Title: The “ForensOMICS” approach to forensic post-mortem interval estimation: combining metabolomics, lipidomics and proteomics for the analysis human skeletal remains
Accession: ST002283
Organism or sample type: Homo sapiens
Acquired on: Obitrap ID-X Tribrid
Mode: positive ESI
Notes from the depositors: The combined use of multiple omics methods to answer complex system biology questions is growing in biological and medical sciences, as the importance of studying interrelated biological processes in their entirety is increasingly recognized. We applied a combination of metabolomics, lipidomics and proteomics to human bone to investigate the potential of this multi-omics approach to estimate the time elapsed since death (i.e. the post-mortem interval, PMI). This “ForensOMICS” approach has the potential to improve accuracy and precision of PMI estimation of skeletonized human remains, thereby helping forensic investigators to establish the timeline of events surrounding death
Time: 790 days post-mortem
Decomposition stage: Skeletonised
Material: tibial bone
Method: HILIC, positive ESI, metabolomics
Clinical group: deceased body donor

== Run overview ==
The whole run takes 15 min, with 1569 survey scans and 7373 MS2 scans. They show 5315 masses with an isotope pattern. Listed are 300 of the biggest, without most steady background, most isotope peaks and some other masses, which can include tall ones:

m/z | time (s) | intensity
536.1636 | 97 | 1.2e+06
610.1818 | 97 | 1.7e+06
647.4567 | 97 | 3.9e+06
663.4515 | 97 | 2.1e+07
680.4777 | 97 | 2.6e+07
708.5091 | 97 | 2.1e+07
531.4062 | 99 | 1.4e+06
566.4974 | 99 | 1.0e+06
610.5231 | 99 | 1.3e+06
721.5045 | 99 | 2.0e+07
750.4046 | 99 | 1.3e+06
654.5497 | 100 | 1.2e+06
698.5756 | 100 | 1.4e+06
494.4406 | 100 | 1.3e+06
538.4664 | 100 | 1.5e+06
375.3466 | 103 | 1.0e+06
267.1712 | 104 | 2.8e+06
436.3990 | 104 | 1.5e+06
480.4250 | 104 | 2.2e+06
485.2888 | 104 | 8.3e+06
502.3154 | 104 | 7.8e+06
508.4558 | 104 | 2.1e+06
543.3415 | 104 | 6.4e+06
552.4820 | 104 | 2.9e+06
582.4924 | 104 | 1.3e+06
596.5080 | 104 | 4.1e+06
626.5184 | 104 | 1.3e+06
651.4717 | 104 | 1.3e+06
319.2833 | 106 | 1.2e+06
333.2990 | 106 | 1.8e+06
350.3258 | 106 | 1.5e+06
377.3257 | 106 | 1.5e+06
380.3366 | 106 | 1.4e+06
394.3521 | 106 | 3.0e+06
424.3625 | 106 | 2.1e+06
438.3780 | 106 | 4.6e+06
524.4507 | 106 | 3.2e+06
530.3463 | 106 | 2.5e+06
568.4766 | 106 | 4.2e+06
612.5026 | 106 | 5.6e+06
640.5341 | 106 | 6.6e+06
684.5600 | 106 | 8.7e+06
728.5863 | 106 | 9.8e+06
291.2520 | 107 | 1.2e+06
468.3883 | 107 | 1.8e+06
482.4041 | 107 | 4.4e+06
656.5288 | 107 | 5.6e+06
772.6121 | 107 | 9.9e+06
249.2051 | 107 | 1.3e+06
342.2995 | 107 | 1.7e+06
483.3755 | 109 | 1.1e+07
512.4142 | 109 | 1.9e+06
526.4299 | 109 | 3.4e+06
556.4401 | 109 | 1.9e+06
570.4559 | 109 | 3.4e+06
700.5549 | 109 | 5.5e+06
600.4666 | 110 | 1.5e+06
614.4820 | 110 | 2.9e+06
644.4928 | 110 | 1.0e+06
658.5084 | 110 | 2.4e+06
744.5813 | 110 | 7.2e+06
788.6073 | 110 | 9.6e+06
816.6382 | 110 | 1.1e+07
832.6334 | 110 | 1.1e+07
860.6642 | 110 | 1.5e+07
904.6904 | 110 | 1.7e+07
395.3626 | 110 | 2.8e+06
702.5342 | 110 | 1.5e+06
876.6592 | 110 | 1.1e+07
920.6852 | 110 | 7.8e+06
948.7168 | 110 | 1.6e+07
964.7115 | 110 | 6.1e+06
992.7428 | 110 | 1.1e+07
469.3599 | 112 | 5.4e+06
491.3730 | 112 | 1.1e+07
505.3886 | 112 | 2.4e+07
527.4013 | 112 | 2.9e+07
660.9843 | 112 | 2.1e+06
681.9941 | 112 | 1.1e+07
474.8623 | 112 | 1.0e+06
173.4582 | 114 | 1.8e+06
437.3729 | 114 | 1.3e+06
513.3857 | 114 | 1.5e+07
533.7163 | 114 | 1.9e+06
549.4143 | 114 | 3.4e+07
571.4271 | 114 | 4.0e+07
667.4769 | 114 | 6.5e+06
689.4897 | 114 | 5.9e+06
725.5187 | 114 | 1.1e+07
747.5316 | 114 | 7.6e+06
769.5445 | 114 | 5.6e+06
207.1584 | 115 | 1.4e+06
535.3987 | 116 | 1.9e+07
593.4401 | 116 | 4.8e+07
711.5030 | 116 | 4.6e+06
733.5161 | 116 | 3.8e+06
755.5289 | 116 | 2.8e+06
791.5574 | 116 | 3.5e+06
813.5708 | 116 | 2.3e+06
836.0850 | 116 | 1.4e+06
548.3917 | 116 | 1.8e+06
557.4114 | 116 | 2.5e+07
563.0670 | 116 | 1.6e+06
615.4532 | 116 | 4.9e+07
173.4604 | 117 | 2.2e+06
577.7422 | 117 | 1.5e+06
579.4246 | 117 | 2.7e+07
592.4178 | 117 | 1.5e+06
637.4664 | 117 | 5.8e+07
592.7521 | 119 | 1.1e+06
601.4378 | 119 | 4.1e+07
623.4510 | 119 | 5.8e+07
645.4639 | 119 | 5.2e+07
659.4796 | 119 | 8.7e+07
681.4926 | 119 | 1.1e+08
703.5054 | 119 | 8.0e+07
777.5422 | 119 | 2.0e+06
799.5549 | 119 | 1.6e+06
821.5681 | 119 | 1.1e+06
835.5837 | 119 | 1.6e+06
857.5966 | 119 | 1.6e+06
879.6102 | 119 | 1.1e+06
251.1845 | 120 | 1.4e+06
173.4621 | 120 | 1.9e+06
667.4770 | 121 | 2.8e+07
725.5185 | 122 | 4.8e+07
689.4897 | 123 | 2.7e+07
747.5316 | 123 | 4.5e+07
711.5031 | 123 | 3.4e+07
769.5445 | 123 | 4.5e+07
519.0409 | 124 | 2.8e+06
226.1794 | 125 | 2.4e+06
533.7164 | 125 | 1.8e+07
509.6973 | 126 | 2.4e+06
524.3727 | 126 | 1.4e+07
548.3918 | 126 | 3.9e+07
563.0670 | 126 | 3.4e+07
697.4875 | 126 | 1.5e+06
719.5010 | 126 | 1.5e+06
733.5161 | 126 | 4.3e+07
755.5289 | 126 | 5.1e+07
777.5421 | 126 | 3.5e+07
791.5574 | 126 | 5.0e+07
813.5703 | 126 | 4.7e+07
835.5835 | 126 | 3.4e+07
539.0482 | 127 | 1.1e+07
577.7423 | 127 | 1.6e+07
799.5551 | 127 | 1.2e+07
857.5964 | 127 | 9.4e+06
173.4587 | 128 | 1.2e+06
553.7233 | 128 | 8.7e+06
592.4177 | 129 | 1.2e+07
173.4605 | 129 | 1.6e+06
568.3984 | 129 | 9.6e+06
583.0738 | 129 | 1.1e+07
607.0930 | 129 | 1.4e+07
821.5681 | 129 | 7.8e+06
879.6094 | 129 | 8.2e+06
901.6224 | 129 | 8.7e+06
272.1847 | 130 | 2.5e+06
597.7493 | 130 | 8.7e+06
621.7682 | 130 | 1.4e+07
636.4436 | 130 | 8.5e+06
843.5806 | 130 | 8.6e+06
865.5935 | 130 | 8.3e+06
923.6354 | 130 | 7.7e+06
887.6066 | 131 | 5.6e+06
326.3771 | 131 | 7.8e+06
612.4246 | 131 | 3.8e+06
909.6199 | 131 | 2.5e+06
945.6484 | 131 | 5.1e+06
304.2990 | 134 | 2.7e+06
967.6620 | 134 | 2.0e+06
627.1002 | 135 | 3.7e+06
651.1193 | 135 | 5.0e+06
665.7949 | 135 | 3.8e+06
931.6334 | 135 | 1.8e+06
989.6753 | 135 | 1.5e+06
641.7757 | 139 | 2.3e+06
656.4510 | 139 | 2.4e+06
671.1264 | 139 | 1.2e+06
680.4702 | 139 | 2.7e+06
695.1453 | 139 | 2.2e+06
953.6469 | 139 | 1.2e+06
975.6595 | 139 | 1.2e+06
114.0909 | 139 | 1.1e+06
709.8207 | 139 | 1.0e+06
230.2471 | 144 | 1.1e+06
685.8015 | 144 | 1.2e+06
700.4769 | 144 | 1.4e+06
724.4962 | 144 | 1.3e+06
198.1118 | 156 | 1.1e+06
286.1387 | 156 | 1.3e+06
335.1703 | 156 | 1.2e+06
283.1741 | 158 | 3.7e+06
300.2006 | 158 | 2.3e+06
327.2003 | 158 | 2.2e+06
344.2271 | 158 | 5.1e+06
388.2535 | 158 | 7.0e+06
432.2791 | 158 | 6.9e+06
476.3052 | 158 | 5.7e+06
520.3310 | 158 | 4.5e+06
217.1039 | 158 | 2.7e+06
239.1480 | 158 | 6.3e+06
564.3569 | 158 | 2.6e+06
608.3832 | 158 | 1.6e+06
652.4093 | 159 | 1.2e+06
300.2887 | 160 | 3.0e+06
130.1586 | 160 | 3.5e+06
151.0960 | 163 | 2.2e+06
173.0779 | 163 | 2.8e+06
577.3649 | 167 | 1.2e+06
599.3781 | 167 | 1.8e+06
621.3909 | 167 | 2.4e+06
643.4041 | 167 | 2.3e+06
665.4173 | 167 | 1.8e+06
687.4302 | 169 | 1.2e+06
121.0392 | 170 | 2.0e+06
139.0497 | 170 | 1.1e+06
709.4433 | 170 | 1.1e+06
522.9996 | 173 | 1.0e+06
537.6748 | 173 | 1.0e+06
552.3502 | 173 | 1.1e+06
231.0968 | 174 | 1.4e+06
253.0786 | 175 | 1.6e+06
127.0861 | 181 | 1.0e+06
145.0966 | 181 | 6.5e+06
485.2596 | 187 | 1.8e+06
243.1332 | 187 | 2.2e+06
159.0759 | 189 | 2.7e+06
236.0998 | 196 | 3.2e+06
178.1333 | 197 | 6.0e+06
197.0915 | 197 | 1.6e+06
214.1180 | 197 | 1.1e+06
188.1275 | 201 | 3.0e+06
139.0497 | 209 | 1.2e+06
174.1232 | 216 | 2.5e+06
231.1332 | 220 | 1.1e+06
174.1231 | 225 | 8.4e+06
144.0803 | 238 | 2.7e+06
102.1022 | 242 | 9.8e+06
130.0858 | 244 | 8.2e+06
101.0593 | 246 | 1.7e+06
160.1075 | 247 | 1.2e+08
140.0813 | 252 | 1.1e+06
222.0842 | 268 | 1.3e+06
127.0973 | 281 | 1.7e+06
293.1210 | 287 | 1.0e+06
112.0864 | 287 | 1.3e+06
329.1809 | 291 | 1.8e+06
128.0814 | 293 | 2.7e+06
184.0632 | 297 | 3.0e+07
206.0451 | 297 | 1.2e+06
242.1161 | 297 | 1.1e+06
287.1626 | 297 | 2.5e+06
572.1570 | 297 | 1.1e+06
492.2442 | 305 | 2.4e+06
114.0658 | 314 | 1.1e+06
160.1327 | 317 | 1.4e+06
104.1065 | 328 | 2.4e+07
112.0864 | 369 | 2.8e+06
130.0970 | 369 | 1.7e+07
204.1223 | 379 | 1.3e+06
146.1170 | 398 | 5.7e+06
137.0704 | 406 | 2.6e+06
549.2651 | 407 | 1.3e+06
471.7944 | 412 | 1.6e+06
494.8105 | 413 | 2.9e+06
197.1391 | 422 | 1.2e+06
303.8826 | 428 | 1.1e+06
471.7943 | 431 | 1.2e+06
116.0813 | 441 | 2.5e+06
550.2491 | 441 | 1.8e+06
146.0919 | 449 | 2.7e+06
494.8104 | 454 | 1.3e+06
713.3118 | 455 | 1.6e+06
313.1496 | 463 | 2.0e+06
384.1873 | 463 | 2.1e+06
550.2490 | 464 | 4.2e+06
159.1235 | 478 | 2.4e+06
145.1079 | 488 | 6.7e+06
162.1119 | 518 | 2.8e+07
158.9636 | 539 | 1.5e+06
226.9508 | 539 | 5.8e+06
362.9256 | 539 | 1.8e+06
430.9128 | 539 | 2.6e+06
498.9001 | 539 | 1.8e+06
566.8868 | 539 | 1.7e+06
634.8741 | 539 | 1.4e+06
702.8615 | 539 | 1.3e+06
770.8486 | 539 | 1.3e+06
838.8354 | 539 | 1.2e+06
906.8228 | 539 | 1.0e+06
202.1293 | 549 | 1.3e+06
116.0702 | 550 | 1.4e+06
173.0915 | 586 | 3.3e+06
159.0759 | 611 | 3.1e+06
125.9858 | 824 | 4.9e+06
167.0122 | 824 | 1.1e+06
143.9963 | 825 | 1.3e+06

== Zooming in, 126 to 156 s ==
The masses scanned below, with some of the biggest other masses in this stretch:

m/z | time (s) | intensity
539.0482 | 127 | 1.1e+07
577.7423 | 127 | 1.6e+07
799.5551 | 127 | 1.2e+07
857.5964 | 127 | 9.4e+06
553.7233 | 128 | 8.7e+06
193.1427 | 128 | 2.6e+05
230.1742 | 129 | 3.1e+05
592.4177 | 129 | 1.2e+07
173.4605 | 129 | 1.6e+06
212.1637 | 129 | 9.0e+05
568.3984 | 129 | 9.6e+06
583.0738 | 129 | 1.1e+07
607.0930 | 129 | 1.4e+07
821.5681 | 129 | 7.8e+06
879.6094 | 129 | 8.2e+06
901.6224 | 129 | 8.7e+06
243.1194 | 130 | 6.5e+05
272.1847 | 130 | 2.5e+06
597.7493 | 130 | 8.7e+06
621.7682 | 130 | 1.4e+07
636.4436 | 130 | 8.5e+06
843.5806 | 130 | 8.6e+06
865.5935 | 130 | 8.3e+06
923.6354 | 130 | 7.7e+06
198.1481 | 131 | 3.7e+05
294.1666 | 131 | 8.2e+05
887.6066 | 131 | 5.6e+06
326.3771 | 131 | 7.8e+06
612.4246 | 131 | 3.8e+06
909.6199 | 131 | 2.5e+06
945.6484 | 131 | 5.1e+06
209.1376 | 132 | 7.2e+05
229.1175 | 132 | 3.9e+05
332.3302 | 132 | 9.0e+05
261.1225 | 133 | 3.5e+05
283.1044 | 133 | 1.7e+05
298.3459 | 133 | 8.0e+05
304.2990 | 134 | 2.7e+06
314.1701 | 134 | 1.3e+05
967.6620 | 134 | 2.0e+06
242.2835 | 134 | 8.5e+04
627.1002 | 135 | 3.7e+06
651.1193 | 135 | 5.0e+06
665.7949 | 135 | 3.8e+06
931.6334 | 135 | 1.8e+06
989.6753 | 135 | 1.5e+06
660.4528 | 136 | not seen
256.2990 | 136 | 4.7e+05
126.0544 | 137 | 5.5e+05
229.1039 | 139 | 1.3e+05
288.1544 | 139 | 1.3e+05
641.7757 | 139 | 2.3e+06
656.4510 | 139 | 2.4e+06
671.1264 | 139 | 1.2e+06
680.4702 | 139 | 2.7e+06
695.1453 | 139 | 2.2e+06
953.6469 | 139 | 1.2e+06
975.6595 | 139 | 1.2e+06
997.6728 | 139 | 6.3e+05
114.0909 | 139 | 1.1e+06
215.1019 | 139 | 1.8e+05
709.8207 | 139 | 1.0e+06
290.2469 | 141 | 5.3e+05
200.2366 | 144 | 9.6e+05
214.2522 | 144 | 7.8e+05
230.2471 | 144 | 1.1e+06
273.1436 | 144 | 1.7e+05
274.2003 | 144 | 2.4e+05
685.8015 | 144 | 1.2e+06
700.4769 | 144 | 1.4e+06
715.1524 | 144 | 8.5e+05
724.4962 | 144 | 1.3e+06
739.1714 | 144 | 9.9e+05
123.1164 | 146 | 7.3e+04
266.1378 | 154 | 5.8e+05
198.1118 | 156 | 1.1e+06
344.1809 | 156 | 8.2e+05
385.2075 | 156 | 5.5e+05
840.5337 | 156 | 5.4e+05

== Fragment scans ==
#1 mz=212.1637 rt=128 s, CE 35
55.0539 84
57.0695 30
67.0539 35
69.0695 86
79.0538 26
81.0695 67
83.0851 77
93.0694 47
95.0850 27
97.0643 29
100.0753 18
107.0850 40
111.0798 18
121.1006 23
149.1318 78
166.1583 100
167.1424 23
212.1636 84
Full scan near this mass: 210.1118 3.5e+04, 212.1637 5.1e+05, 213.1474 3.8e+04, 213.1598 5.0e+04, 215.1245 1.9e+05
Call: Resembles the [M+H-H2O]+ spectrum of Dodecanedioic acid (O=C(O)CCCCCCCCCCC(=O)O, m/z 213.1485); the precursor differs by +HN -O. Ion formula C12H22NO2+. The link is tentative.
Annotated peaks:
212.1636 C12H22NO2+ precursor
167.1424 C11H19O+ (loss of CH3NO)
166.1583 C11H20N+ (loss of CH2O2)
149.1318 C11H17+ (loss of CH5NO2)
121.1006 C9H13+ (loss of C3H9NO2)
111.0798 C7H11O+ (loss of C5H11NO)
107.0850 C8H11+ (loss of C4H11NO2)
97.0643 C6H9O+ (loss of C6H13NO)
95.0850 C7H11+ (loss of C5H11NO2)
93.0694 C7H9+ (loss of C5H13NO2)
83.0851 C6H11+ (loss of C6H11NO2)
81.0695 C6H9+ (loss of C6H13NO2)
79.0538 C6H7+ (loss of C6H15NO2)
69.0695 C5H9+ (loss of C7H13NO2)
67.0539 C5H7+ (loss of C7H15NO2)
57.0695 C4H9+ (loss of C8H13NO2)
55.0539 C4H7+ (loss of C8H15NO2)

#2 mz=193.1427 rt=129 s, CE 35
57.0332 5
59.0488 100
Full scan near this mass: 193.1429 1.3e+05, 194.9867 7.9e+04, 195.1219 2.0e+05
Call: Ion C9H21O4+, likely [M+H]+ of C9H20O4; structure open. Likely class: Organooxygen compounds.
Ranked candidates for C9H20O4 [M+H]+:
2-[2-(2-hydroxypropoxy)propoxy]propan-1-ol, CC(O)COC(C)COC(C)CO 0.21
3-[3-(3-hydroxypropoxy)propoxy]propan-1-ol, OCCCOCCCOCCCO 0.13
1-[2-(2-hydroxypropoxy)propoxy]propan-2-ol, CC(O)COCC(C)OCC(C)O 0.05
not listed 0.61
Annotated peaks:
59.0488 C3H7O+ (loss of C6H14O3)
57.0332 C3H5O+

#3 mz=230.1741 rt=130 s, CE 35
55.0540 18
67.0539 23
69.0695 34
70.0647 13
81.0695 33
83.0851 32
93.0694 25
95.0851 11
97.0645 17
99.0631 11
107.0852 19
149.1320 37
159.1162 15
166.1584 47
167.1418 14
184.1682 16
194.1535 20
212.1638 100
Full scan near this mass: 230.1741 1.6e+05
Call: Ion C12H24NO3+, likely [M+H]+ of C12H23NO3; structure open. Likely class: Fatty Acyls.
Ranked candidates for C12H23NO3 [M+H]+:
12-amino-12-oxododecanoic acid, NC(=O)CCCCCCCCCCC(=O)O (in silico) 0.21
not listed 0.79
Annotated peaks:
212.1638 C12H22NO2+ (loss of H2O)
194.1535 C12H20NO+ (loss of 2 H2O)
184.1682 C11H22NO+ (loss of CH2O2)
167.1418 C11H19O+ (loss of CH5NO2)
166.1584 C11H20N+ (loss of CH2O2 + H2O)
159.1162 C12H15+
149.1320 C11H17+
107.0852 C8H11+
97.0645 C6H9O+ (loss of C6H15NO2)
95.0851 C7H11+ (loss of C5H13NO3)
93.0694 C7H9+
83.0851 C6H11+ (loss of C6H13NO3)
81.0695 C6H9+ (loss of C6H15NO3)
70.0647 C4H8N+ (loss of C8H16O3)
69.0695 C5H9+ (loss of C7H15NO3)
67.0539 C5H7+ (loss of C7H17NO3)
55.0540 C4H7+ (loss of C8H17NO3)

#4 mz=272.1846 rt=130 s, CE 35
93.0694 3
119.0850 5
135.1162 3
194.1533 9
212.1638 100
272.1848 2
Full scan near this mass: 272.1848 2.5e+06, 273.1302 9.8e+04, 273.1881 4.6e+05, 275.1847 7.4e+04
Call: Ion C14H26NO4+, likely [M+H]+ of C14H25NO4; structure open.
Annotated peaks:
272.1848 C14H26NO4+ precursor
212.1638 C12H22NO2+ (loss of C2H4O2)
194.1533 C12H20NO+ (loss of C2H6O3)
119.0850 C9H11+

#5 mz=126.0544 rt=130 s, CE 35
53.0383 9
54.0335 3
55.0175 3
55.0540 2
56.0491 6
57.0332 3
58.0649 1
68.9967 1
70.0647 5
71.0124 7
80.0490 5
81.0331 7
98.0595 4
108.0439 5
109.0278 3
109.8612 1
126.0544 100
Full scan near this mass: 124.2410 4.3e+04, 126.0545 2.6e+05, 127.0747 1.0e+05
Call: Composition C6H8NO2+; not identified further.
Annotated peaks:
126.0544 C6H8NO2+ precursor
109.0278 C6H5O2+ (loss of NH3)
108.0439 C6H6NO+ (loss of H2O)
98.0595 C5H8NO+ (loss of CO)
81.0331 C5H5O+ (loss of CH3NO)
80.0490 C5H6N+ (loss of CH2O2)
71.0124 C3H3O2+ (loss of C3H5N)
70.0647 C4H8N+ (loss of C2O2)
68.9967 C3HO2+ (loss of C3H7N)
57.0332 C3H5O+ (loss of C3H3NO)
56.0491 C3H6N+ (loss of C3H2O2)
55.0540 C4H7+ (loss of C2HNO2)
55.0175 C3H3O+ (loss of C3H5NO)
54.0335 C3H4N+ (loss of C3H4O2)
53.0383 C4H5+ (loss of C2H3NO2)

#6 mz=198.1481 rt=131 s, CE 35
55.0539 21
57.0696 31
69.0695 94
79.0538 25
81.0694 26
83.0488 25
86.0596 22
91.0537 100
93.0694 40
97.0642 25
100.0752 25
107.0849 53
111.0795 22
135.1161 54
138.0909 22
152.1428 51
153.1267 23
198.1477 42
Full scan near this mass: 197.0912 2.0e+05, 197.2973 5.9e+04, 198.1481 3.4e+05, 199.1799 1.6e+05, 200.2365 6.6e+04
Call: Composition C11H20NO2+; not identified further.
Annotated peaks:
198.1477 C11H20NO2+ precursor
153.1267 C10H17O+ (loss of CH3NO)
152.1428 C10H18N+ (loss of CH2O2)
138.0909 C8H12NO+ (loss of C3H8O)
135.1161 C10H15+ (loss of CH5NO2)
111.0795 C7H11O+ (loss of C4H9NO)
107.0849 C8H11+ (loss of C3H9NO2)
100.0752 C5H10NO+ (loss of C6H10O)
97.0642 C6H9O+ (loss of C5H11NO)
93.0694 C7H9+ (loss of C4H11NO2)
91.0537 C7H7+
86.0596 C4H8NO+ (loss of C7H12O)
83.0488 C5H7O+ (loss of C6H13NO)
81.0694 C6H9+ (loss of C5H11NO2)
79.0538 C6H7+ (loss of C5H13NO2)
69.0695 C5H9+ (loss of C6H11NO2)
57.0696 C4H9+ (loss of C7H11NO2)
55.0539 C4H7+ (loss of C7H13NO2)

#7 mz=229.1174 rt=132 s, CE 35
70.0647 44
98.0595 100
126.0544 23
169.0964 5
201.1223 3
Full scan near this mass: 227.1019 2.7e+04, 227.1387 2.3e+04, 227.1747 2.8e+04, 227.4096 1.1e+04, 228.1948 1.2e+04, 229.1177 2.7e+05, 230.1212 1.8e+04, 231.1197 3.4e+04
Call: Ion C10H17N2O4+, likely [M+H]+ of C10H16N2O4; structure open. Likely class: Carboxylic acids and derivatives.
Ranked candidates for C10H16N2O4 [M+H]+:
methyl 2-[[2-(2-oxopyrrolidin-1-yl)acetyl]amino]propanoate, COC(=O)C(C)NC(=O)CN1CCCC1=O 0.08
COC(=O)C(C)NC(=O)C1CCCN1C=O (in silico) 0.05
not listed 0.87
Annotated peaks:
169.0964 C8H13N2O2+ (loss of C2H4O2)
126.0544 C6H8NO2+ (loss of C4H9NO2)
98.0595 C5H8NO+ (loss of C5H9NO3)
70.0647 C4H8N+ (loss of C6H9NO4)

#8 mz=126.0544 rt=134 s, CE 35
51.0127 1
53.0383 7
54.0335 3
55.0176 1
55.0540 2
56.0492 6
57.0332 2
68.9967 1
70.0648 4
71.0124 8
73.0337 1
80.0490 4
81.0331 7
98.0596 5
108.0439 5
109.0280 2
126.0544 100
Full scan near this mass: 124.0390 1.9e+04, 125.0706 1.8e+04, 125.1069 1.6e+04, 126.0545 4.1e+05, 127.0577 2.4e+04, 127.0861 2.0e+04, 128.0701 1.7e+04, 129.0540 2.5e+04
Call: Composition C6H8NO2+; not identified further.
Annotated peaks:
126.0544 C6H8NO2+ precursor
109.0280 C6H5O2+ (loss of NH3)
108.0439 C6H6NO+ (loss of H2O)
98.0596 C5H8NO+ (loss of CO)
81.0331 C5H5O+ (loss of CH3NO)
80.0490 C5H6N+ (loss of CH2O2)
71.0124 C3H3O2+ (loss of C3H5N)
70.0648 C4H8N+ (loss of C2O2)
68.9967 C3HO2+ (loss of C3H7N)
57.0332 C3H5O+ (loss of C3H3NO)
56.0492 C3H6N+ (loss of C3H2O2)
55.0540 C4H7+ (loss of C2HNO2)
55.0176 C3H3O+ (loss of C3H5NO)
54.0335 C3H4N+ (loss of C3H4O2)
53.0383 C4H5+ (loss of C2H3NO2)

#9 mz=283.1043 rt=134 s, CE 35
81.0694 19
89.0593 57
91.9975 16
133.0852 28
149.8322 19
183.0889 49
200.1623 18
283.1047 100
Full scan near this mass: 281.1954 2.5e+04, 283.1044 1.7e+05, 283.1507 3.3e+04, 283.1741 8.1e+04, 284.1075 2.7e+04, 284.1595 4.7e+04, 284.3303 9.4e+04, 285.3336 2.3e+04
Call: Tentatively cyclo(tyrosyl-prolyl), O=C1NC(Cc2ccc(O)cc2)C(=O)N2CCCC12 or a related isomer (C14H16N2O3, [M+Na]+). Likely class: Carboxylic acids and derivatives.
Annotated peaks:
283.1047 C14H16N2NaO3+ precursor
183.0889 C10H12N2Na+ (loss of C4H4O3)
81.0694 C6H9+

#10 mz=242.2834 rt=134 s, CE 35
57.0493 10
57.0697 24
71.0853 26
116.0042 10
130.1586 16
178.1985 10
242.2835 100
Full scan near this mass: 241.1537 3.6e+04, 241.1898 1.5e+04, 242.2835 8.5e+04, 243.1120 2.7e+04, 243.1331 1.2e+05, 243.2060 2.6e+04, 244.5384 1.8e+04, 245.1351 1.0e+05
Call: Composition C16H36N+; not identified further. Likely class: Organonitrogen compounds.
Annotated peaks:
242.2835 C16H36N+ precursor
130.1586 C8H20N+ (loss of C8H16)
71.0853 C5H11+ (loss of C11H25N)
57.0697 C4H9+ (loss of C12H27N)

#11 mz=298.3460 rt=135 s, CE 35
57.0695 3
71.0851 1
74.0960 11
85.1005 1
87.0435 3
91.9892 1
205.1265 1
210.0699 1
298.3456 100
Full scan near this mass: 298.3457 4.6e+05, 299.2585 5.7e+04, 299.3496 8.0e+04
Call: Composition C20H44N+; not identified further. Likely class: Organonitrogen compounds.
Annotated peaks:
298.3456 C20H44N+ precursor
85.1005 C6H13+
74.0960 C4H12N+
71.0851 C5H11+
57.0695 C4H9+

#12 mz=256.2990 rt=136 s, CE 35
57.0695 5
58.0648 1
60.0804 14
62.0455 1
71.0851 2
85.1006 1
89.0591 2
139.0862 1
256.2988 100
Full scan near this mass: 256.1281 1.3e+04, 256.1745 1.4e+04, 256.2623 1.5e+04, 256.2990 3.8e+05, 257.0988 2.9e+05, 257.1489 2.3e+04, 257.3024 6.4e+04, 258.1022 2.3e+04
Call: [M]+ of C17H38N: Trimethyltetradecylammonium, CCCCCCCCCCCCCC[N+](C)(C)C, or an isomer much like it.
Annotated peaks:
256.2988 C17H38N+ precursor
85.1006 C6H13+ (loss of C11H25N)
71.0851 C5H11+ (loss of C12H27N)
60.0804 C3H10N+ (loss of C14H28)
58.0648 C3H8N+ (loss of C14H30)
57.0695 C4H9+ (loss of C13H29N)

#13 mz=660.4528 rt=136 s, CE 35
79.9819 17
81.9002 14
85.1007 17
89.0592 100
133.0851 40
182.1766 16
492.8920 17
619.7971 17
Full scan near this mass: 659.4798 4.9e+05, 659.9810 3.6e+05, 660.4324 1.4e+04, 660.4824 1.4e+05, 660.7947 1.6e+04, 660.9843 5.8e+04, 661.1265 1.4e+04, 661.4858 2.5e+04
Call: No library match. No confident formula.

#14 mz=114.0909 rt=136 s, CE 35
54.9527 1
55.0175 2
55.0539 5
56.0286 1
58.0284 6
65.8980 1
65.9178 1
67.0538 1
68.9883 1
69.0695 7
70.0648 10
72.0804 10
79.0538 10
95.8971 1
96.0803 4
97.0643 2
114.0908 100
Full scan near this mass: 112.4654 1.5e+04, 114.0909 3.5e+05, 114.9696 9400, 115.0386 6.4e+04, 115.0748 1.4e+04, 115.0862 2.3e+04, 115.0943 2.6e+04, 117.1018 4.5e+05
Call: Composition C6H12NO+; not identified further.
Annotated peaks:
114.0908 C6H12NO+ precursor
97.0643 C6H9O+ (loss of NH3)
96.0803 C6H10N+ (loss of H2O)
79.0538 C6H7+ (loss of H2O + NH3)
72.0804 C4H10N+ (loss of C2H2O)
70.0648 C4H8N+ (loss of C2H4O)
69.0695 C5H9+ (loss of CH3NO)
67.0538 C5H7+ (loss of CH5NO)
58.0284 C2H4NO+ (loss of C4H8)
55.0539 C4H7+ (loss of C2H5NO)
55.0175 C3H3O+ (loss of C3H9N)

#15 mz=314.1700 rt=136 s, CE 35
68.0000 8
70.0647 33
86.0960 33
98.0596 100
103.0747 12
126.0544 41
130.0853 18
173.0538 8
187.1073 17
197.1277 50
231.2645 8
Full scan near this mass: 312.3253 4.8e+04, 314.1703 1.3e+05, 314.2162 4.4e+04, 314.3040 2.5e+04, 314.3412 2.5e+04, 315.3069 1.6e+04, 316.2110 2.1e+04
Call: Ion C14H24N3O5+, likely [M+H]+ of C14H23N3O5; structure open. Likely class: Carboxylic acids and derivatives.
Annotated peaks:
197.1277 C10H17N2O2+ (loss of C4H7NO3)
187.1073 C8H15N2O3+ (loss of C6H9NO2)
173.0538 C6H9N2O4+ (loss of C8H15NO)
130.0853 C6H12NO2+ (loss of C8H12N2O3)
126.0544 C6H8NO2+ (loss of C8H16N2O3)
103.0747 C5H11O2+
98.0596 C5H8NO+
86.0960 C5H12N+
70.0647 C4H8N+

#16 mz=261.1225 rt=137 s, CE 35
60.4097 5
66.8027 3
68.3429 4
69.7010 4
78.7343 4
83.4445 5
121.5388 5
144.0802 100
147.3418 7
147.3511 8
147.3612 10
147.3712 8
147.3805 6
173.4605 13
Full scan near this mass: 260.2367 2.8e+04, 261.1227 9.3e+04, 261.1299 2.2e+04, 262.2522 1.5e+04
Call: Comes out with scan 9, and together they fit one molecule, C14H16N2O3, as [M+Na]+ there and [M+H]+ here. That would make the ion C14H17N2O3+.
Annotated peaks:
144.0802 C10H10N+ (loss of C4H7NO3)

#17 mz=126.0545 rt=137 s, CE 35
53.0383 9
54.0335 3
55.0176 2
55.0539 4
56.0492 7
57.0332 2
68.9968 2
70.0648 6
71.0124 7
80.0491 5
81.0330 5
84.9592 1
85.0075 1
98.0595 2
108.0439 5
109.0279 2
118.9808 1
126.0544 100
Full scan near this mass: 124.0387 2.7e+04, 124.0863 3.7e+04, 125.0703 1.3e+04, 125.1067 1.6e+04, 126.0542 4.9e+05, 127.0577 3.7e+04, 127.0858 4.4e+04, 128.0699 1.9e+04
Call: Composition C6H8NO2+; not identified further. Possibly formed in the source.
Annotated peaks:
126.0544 C6H8NO2+ precursor
109.0279 C6H5O2+ (loss of NH3)
108.0439 C6H6NO+ (loss of H2O)
98.0595 C5H8NO+ (loss of CO)
81.0330 C5H5O+ (loss of CH3NO)
80.0491 C5H6N+ (loss of CH2O2)
71.0124 C3H3O2+ (loss of C3H5N)
70.0648 C4H8N+ (loss of C2O2)
68.9968 C3HO2+ (loss of C3H7N)
57.0332 C3H5O+ (loss of C3H3NO)
56.0492 C3H6N+ (loss of C3H2O2)
55.0539 C4H7+ (loss of C2HNO2)
55.0176 C3H3O+ (loss of C3H5NO)
54.0335 C3H4N+ (loss of C3H4O2)
53.0383 C4H5+ (loss of C2H3NO2)

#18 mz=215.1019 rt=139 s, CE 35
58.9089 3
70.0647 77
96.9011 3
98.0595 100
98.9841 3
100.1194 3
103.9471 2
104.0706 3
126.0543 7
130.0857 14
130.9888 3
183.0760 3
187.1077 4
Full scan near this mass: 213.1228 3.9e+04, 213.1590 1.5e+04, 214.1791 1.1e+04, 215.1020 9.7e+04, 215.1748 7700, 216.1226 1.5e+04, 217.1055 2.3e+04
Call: Ion C9H15N2O4+, likely [M+H]+ of C9H14N2O4; structure open. Likely class: Carboxylic acids and derivatives.
Ranked candidates for C9H14N2O4 [M+H]+:
CC(NC(=O)C1CCCN1C=O)C(=O)O (in silico) 0.19
not listed 0.81
Annotated peaks:
187.1077 C8H15N2O3+ (loss of CO)
130.0857 C6H12NO2+ (loss of C3H3NO2)
126.0543 C6H8NO2+ (loss of C3H7NO2)
98.0595 C5H8NO+ (loss of C4H7NO3)
70.0647 C4H8N+ (loss of C5H7NO4)

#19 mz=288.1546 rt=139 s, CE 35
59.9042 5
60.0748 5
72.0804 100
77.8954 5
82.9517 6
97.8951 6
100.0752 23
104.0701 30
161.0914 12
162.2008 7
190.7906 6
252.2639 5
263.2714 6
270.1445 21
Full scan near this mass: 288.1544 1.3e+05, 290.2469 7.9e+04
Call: Ion C12H22N3O5+, likely [M+H]+ of C12H21N3O5; structure open. Likely class: Carboxylic acids and derivatives.
Annotated peaks:
161.0914 C6H13N2O3+ (loss of C6H9NO2)
104.0701 C4H10NO2+ (loss of C8H12N2O3)
100.0752 C5H10NO+ (loss of C7H12N2O4)
72.0804 C4H10N+

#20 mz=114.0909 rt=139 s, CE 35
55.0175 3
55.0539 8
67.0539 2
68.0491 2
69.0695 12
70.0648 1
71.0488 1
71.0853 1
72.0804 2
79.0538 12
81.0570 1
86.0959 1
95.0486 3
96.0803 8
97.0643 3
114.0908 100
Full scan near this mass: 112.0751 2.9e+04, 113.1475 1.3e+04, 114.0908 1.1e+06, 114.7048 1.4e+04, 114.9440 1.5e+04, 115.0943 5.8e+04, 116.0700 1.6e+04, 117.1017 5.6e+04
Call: Composition C6H12NO+; not identified further.
Annotated peaks:
114.0908 C6H12NO+ precursor
97.0643 C6H9O+ (loss of NH3)
96.0803 C6H10N+ (loss of H2O)
86.0959 C5H12N+ (loss of CO)
79.0538 C6H7+ (loss of H2O + NH3)
72.0804 C4H10N+ (loss of C2H2O)
71.0853 C5H11+ (loss of HNCO)
71.0488 C4H7O+ (loss of C2H5N)
70.0648 C4H8N+ (loss of C2H4O)
69.0695 C5H9+ (loss of CH3NO)
68.0491 C4H6N+ (loss of C2H6O)
67.0539 C5H7+ (loss of CH5NO)
55.0539 C4H7+ (loss of C2H5NO)
55.0175 C3H3O+ (loss of C3H9N)

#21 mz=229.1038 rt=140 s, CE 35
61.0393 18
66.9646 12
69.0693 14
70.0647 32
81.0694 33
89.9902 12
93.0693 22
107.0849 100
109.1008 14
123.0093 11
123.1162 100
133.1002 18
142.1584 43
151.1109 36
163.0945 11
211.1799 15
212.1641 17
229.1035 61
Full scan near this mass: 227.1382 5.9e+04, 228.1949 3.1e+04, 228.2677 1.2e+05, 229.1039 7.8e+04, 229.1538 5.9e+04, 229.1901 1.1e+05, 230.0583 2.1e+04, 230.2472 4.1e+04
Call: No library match. No confident formula. The spectrum may be mixed.

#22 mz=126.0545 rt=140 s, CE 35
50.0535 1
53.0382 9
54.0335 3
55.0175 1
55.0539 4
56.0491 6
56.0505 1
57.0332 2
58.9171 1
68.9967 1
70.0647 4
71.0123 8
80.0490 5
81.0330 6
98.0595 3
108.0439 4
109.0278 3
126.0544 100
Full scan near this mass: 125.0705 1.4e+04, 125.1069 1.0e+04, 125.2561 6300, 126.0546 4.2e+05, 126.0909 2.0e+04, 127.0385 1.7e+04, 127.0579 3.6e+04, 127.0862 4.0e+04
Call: Composition C6H8NO2+; not identified further. Possibly formed in the source.
Annotated peaks:
126.0544 C6H8NO2+ precursor
109.0278 C6H5O2+ (loss of NH3)
108.0439 C6H6NO+ (loss of H2O)
98.0595 C5H8NO+ (loss of CO)
81.0330 C5H5O+ (loss of CH3NO)
80.0490 C5H6N+ (loss of CH2O2)
71.0123 C3H3O2+ (loss of C3H5N)
70.0647 C4H8N+ (loss of C2O2)
68.9967 C3HO2+ (loss of C3H7N)
57.0332 C3H5O+ (loss of C3H3NO)
56.0491 C3H6N+ (loss of C3H2O2)
55.0539 C4H7+ (loss of C2HNO2)
55.0175 C3H3O+ (loss of C3H5NO)
54.0335 C3H4N+ (loss of C3H4O2)
53.0382 C4H5+ (loss of C2H3NO2)

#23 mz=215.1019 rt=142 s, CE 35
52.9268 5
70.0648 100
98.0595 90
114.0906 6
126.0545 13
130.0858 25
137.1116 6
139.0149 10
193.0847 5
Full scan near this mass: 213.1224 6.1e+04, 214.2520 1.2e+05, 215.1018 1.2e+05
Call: Ion C9H15N2O4+, likely [M+H]+ of C9H14N2O4; structure open. Likely class: Carboxylic acids and derivatives.
Ranked candidates for C9H14N2O4 [M+H]+:
CC(NC(=O)C1CCCN1C=O)C(=O)O (in silico) 0.19
not listed 0.81
Annotated peaks:
130.0858 C6H12NO2+ (loss of C3H3NO2)
126.0545 C6H8NO2+ (loss of C3H7NO2)
114.0906 C6H12NO+ (loss of C3H3NO3)
98.0595 C5H8NO+ (loss of C4H7NO3)
70.0648 C4H8N+ (loss of C5H7NO4)

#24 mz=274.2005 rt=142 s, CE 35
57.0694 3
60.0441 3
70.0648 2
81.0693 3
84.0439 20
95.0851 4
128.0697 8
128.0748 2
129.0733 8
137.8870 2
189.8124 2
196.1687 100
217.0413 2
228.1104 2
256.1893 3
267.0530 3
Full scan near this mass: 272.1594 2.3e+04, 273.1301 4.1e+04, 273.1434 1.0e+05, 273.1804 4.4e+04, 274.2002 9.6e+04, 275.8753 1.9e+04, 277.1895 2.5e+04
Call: Ion C14H28NO4+, likely [M+H]+ of C14H27NO4; structure open.
Annotated peaks:
196.1687 C12H22NO+ (loss of C2H6O3)
128.0697 C6H10NO2+ (loss of C8H18O2)
84.0439 C4H6NO+ (loss of C10H22O3)

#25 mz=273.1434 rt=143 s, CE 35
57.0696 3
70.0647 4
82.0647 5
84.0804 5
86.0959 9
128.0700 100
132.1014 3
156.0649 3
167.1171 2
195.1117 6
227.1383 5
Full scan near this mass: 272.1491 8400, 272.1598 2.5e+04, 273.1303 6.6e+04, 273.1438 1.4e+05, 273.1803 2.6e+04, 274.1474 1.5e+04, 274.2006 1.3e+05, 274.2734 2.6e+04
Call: Ion C12H21N2O5+, likely [M+H]+ of C12H20N2O5; structure open. Likely class: Carboxylic acids and derivatives.
Ranked candidates for C12H20N2O5 [M+H]+:
COC(=O)N1CCCC1C(=O)NC(C(=O)O)C(C)C (in silico) 0.22
not listed 0.78
Annotated peaks:
227.1383 C11H19N2O3+ (loss of CH2O2)
195.1117 C10H15N2O2+ (loss of C2H6O3)
128.0700 C6H10NO2+ (loss of C6H11NO3)
86.0959 C5H12N+ (loss of C7H9NO5)
84.0804 C5H10N+ (loss of C7H11NO5)
82.0647 C5H8N+ (loss of C7H13NO5)
70.0647 C4H8N+

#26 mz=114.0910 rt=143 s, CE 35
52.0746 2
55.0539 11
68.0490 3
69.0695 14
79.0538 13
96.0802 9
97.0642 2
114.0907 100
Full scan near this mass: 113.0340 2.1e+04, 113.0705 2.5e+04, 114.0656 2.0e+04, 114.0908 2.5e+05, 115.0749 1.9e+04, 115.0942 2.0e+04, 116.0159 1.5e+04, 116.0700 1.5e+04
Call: Composition C6H12NO+; not identified further.
Annotated peaks:
114.0907 C6H12NO+ precursor
97.0642 C6H9O+ (loss of NH3)
96.0802 C6H10N+ (loss of H2O)
79.0538 C6H7+ (loss of H2O + NH3)
69.0695 C5H9+ (loss of CH3NO)
68.0490 C4H6N+ (loss of C2H6O)
55.0539 C4H7+ (loss of C2H5NO)

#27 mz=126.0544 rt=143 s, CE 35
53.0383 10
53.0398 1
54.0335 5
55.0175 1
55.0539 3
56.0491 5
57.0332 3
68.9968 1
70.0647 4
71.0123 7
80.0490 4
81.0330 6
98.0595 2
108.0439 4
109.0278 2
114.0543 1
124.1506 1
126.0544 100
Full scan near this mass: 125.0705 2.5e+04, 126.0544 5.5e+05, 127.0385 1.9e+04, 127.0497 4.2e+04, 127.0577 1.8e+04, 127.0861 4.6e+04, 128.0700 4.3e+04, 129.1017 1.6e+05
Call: Composition C6H8NO2+; not identified further. Possibly formed in the source.
Annotated peaks:
126.0544 C6H8NO2+ precursor
109.0278 C6H5O2+ (loss of NH3)
108.0439 C6H6NO+ (loss of H2O)
98.0595 C5H8NO+ (loss of CO)
81.0330 C5H5O+ (loss of CH3NO)
80.0490 C5H6N+ (loss of CH2O2)
71.0123 C3H3O2+ (loss of C3H5N)
70.0647 C4H8N+ (loss of C2O2)
68.9968 C3HO2+ (loss of C3H7N)
57.0332 C3H5O+ (loss of C3H3NO)
56.0491 C3H6N+ (loss of C3H2O2)
55.0539 C4H7+ (loss of C2HNO2)
55.0175 C3H3O+ (loss of C3H5NO)
54.0335 C3H4N+ (loss of C3H4O2)
53.0383 C4H5+ (loss of C2H3NO2)

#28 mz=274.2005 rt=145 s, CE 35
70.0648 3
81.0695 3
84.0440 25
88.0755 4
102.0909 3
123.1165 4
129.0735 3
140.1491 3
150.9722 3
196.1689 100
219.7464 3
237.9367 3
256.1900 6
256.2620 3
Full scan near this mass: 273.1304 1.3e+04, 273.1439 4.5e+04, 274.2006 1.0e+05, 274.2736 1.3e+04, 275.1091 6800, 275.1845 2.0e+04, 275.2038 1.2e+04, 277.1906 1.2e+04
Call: Ion C14H28NO4+, likely [M+H]+ of C14H27NO4; structure open.
Annotated peaks:
256.1900 C14H26NO3+ (loss of H2O)
196.1689 C12H22NO+ (loss of C2H6O3)
84.0440 C4H6NO+ (loss of C10H22O3)

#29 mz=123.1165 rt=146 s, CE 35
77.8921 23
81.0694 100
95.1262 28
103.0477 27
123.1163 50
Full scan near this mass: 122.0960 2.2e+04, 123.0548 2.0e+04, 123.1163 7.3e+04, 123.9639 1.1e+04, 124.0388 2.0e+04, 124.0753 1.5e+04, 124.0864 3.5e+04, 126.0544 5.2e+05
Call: Composition C9H15+; not identified further.
Annotated peaks:
123.1163 C9H15+ precursor
81.0694 C6H9+ (loss of C3H6)

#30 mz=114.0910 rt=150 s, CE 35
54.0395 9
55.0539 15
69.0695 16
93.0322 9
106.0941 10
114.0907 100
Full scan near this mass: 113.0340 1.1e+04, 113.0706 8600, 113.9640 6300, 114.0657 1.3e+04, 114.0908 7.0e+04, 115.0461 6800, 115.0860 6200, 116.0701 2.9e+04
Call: Composition C6H12NO+; not identified further.
Annotated peaks:
114.0907 C6H12NO+ precursor
69.0695 C5H9+ (loss of CH3NO)
55.0539 C4H7+ (loss of C2H5NO)

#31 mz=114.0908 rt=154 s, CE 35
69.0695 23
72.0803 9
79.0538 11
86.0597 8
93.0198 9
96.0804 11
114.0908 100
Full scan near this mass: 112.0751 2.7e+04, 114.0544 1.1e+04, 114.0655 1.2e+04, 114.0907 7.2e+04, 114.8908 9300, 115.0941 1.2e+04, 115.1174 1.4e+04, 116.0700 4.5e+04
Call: Composition C6H12NO+; not identified further.
Annotated peaks:
114.0908 C6H12NO+ precursor
96.0804 C6H10N+ (loss of H2O)
86.0597 C4H8NO+ (loss of C2H4)
79.0538 C6H7+ (loss of H2O + NH3)
72.0803 C4H10N+ (loss of C2H2O)
69.0695 C5H9+ (loss of CH3NO)

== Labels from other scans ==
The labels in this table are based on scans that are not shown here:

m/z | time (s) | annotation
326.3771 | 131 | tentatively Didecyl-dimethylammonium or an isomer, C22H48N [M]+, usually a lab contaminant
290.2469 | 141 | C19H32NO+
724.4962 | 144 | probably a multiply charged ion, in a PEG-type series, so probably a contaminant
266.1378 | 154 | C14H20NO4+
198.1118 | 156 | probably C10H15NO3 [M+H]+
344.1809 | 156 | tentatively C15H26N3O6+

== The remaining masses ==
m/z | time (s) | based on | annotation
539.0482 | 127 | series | probably a PEG-type polymer or detergent, one of a series 44.026 Da apart in neutral mass
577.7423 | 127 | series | probably a PEG-type polymer or detergent, one of a series 44.026 Da apart in neutral mass
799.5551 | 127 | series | probably a PEG-type polymer or detergent, one of a series 44.026 Da apart in neutral mass
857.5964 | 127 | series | probably a PEG-type polymer or detergent, one of a series 44.026 Da apart in neutral mass
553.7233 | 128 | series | probably a PEG-type polymer or detergent, one of a series 44.026 Da apart in neutral mass
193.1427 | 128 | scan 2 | probably C9H20O4 [M+H]+
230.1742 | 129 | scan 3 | probably C12H23NO3 [M+H]+
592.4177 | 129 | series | probably a PEG-type polymer or detergent, one of a series 44.026 Da apart in neutral mass
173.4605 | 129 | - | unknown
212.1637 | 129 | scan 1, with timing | C12H22NO2+, probably an in-source fragment of the molecule that gives 272.1847 (C14H25NO4)
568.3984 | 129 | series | probably a PEG-type polymer or detergent, one of a series 44.026 Da apart in neutral mass
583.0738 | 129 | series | probably a PEG-type polymer or detergent, one of a series 44.026 Da apart in neutral mass
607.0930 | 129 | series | probably a PEG-type polymer or detergent, one of a series 44.026 Da apart in neutral mass
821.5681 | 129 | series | probably a PEG-type polymer or detergent, one of a series 44.026 Da apart in neutral mass
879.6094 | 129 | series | probably a PEG-type polymer or detergent, one of a series 44.026 Da apart in neutral mass
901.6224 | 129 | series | probably a PEG-type polymer or detergent, one of a series 44.026 Da apart in neutral mass
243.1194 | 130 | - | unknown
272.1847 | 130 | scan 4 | probably C14H25NO4 [M+H]+
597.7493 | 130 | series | probably a PEG-type polymer or detergent, one of a series 44.026 Da apart in neutral mass
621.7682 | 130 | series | probably a PEG-type polymer or detergent, one of a series 44.026 Da apart in neutral mass
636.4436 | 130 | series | probably a PEG-type polymer or detergent, one of a series 44.026 Da apart in neutral mass
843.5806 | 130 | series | probably a PEG-type polymer or detergent, one of a series 44.026 Da apart in neutral mass
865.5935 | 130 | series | probably a PEG-type polymer or detergent, one of a series 44.026 Da apart in neutral mass
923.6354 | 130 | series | probably a PEG-type polymer or detergent, one of a series 44.026 Da apart in neutral mass
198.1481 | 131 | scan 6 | C11H20NO2+
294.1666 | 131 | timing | probably [M+Na]+ of the molecule that gives 272.1847 (C14H25NO4)
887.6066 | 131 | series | probably a PEG-type polymer or detergent, one of a series 44.026 Da apart in neutral mass
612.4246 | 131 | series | probably a PEG-type polymer or detergent, one of a series 44.026 Da apart in neutral mass
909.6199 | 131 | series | probably a PEG-type polymer or detergent, one of a series 44.026 Da apart in neutral mass
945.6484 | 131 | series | probably a PEG-type polymer or detergent, one of a series 44.026 Da apart in neutral mass
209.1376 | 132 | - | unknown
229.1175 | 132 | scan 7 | probably C10H16N2O4 [M+H]+
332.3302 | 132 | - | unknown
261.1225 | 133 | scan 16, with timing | probably [M+H]+ of the molecule that gives 283.1044 (tentatively cyclo(tyrosyl-prolyl) or an isomer)
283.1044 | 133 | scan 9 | tentatively cyclo(tyrosyl-prolyl) or an isomer, C14H16N2O3 [M+Na]+
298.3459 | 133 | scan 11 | C20H44N+
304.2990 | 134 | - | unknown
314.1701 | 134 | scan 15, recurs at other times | probably C14H23N3O5 [M+H]+ (perhaps background, or a peak's tail)
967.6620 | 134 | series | probably a PEG-type polymer or detergent, one of a series 44.026 Da apart in neutral mass
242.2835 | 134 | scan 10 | C16H36N+
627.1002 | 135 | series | probably a PEG-type polymer or detergent, one of a series 44.026 Da apart in neutral mass
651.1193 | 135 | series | probably a PEG-type polymer or detergent, one of a series 44.026 Da apart in neutral mass
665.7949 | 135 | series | probably a PEG-type polymer or detergent, one of a series 44.026 Da apart in neutral mass
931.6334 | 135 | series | probably a PEG-type polymer or detergent, one of a series 44.026 Da apart in neutral mass
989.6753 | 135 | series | probably a PEG-type polymer or detergent, one of a series 44.026 Da apart in neutral mass
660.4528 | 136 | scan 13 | unknown
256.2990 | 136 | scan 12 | Trimethyltetradecylammonium or an isomer, C17H38N [M]+, usually a lab contaminant
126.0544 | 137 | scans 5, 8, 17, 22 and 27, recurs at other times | C6H8NO2+ (perhaps background, or a peak's tail)
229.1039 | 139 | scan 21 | unknown
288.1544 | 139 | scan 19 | probably C12H21N3O5 [M+H]+
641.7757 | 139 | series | probably a PEG-type polymer or detergent, one of a series 44.026 Da apart in neutral mass
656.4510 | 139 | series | probably a PEG-type polymer or detergent, one of a series 44.026 Da apart in neutral mass
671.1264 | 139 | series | probably a PEG-type polymer or detergent, one of a series 44.026 Da apart in neutral mass
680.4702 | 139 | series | probably a PEG-type polymer or detergent, one of a series 44.026 Da apart in neutral mass
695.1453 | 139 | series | probably a PEG-type polymer or detergent, one of a series 44.026 Da apart in neutral mass
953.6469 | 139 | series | probably a PEG-type polymer or detergent, one of a series 44.026 Da apart in neutral mass
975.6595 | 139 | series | probably a PEG-type polymer or detergent, one of a series 44.026 Da apart in neutral mass
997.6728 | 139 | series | probably a PEG-type polymer or detergent, one of a series 44.026 Da apart in neutral mass
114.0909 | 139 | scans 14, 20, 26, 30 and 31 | C6H12NO+
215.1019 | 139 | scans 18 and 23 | probably C9H14N2O4 [M+H]+
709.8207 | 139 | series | probably a PEG-type polymer or detergent, one of a series 44.026 Da apart in neutral mass
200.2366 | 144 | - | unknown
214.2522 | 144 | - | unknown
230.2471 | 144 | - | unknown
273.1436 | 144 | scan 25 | probably C12H20N2O5 [M+H]+
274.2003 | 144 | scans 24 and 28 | probably C14H27NO4 [M+H]+
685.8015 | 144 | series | probably a PEG-type polymer or detergent, one of a series 44.026 Da apart in neutral mass
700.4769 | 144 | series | probably a PEG-type polymer or detergent, one of a series 44.026 Da apart in neutral mass
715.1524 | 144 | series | probably a PEG-type polymer or detergent, one of a series 44.026 Da apart in neutral mass
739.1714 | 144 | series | probably a PEG-type polymer or detergent, one of a series 44.026 Da apart in neutral mass
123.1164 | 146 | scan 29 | C9H15+
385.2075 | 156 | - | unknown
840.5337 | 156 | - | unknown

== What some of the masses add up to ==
- At 130 s, 3 masses probably come from one molecule, C14H25NO4: 272.1847 [M+H]+, 294.1666 [M+Na]+ and 212.1637 fragment.
- At 133 s, 2 masses probably come from one molecule, tentatively cyclo(tyrosyl-prolyl) or an isomer (C14H16N2O3): 283.1044 [M+Na]+ and 261.1225 [M+H]+.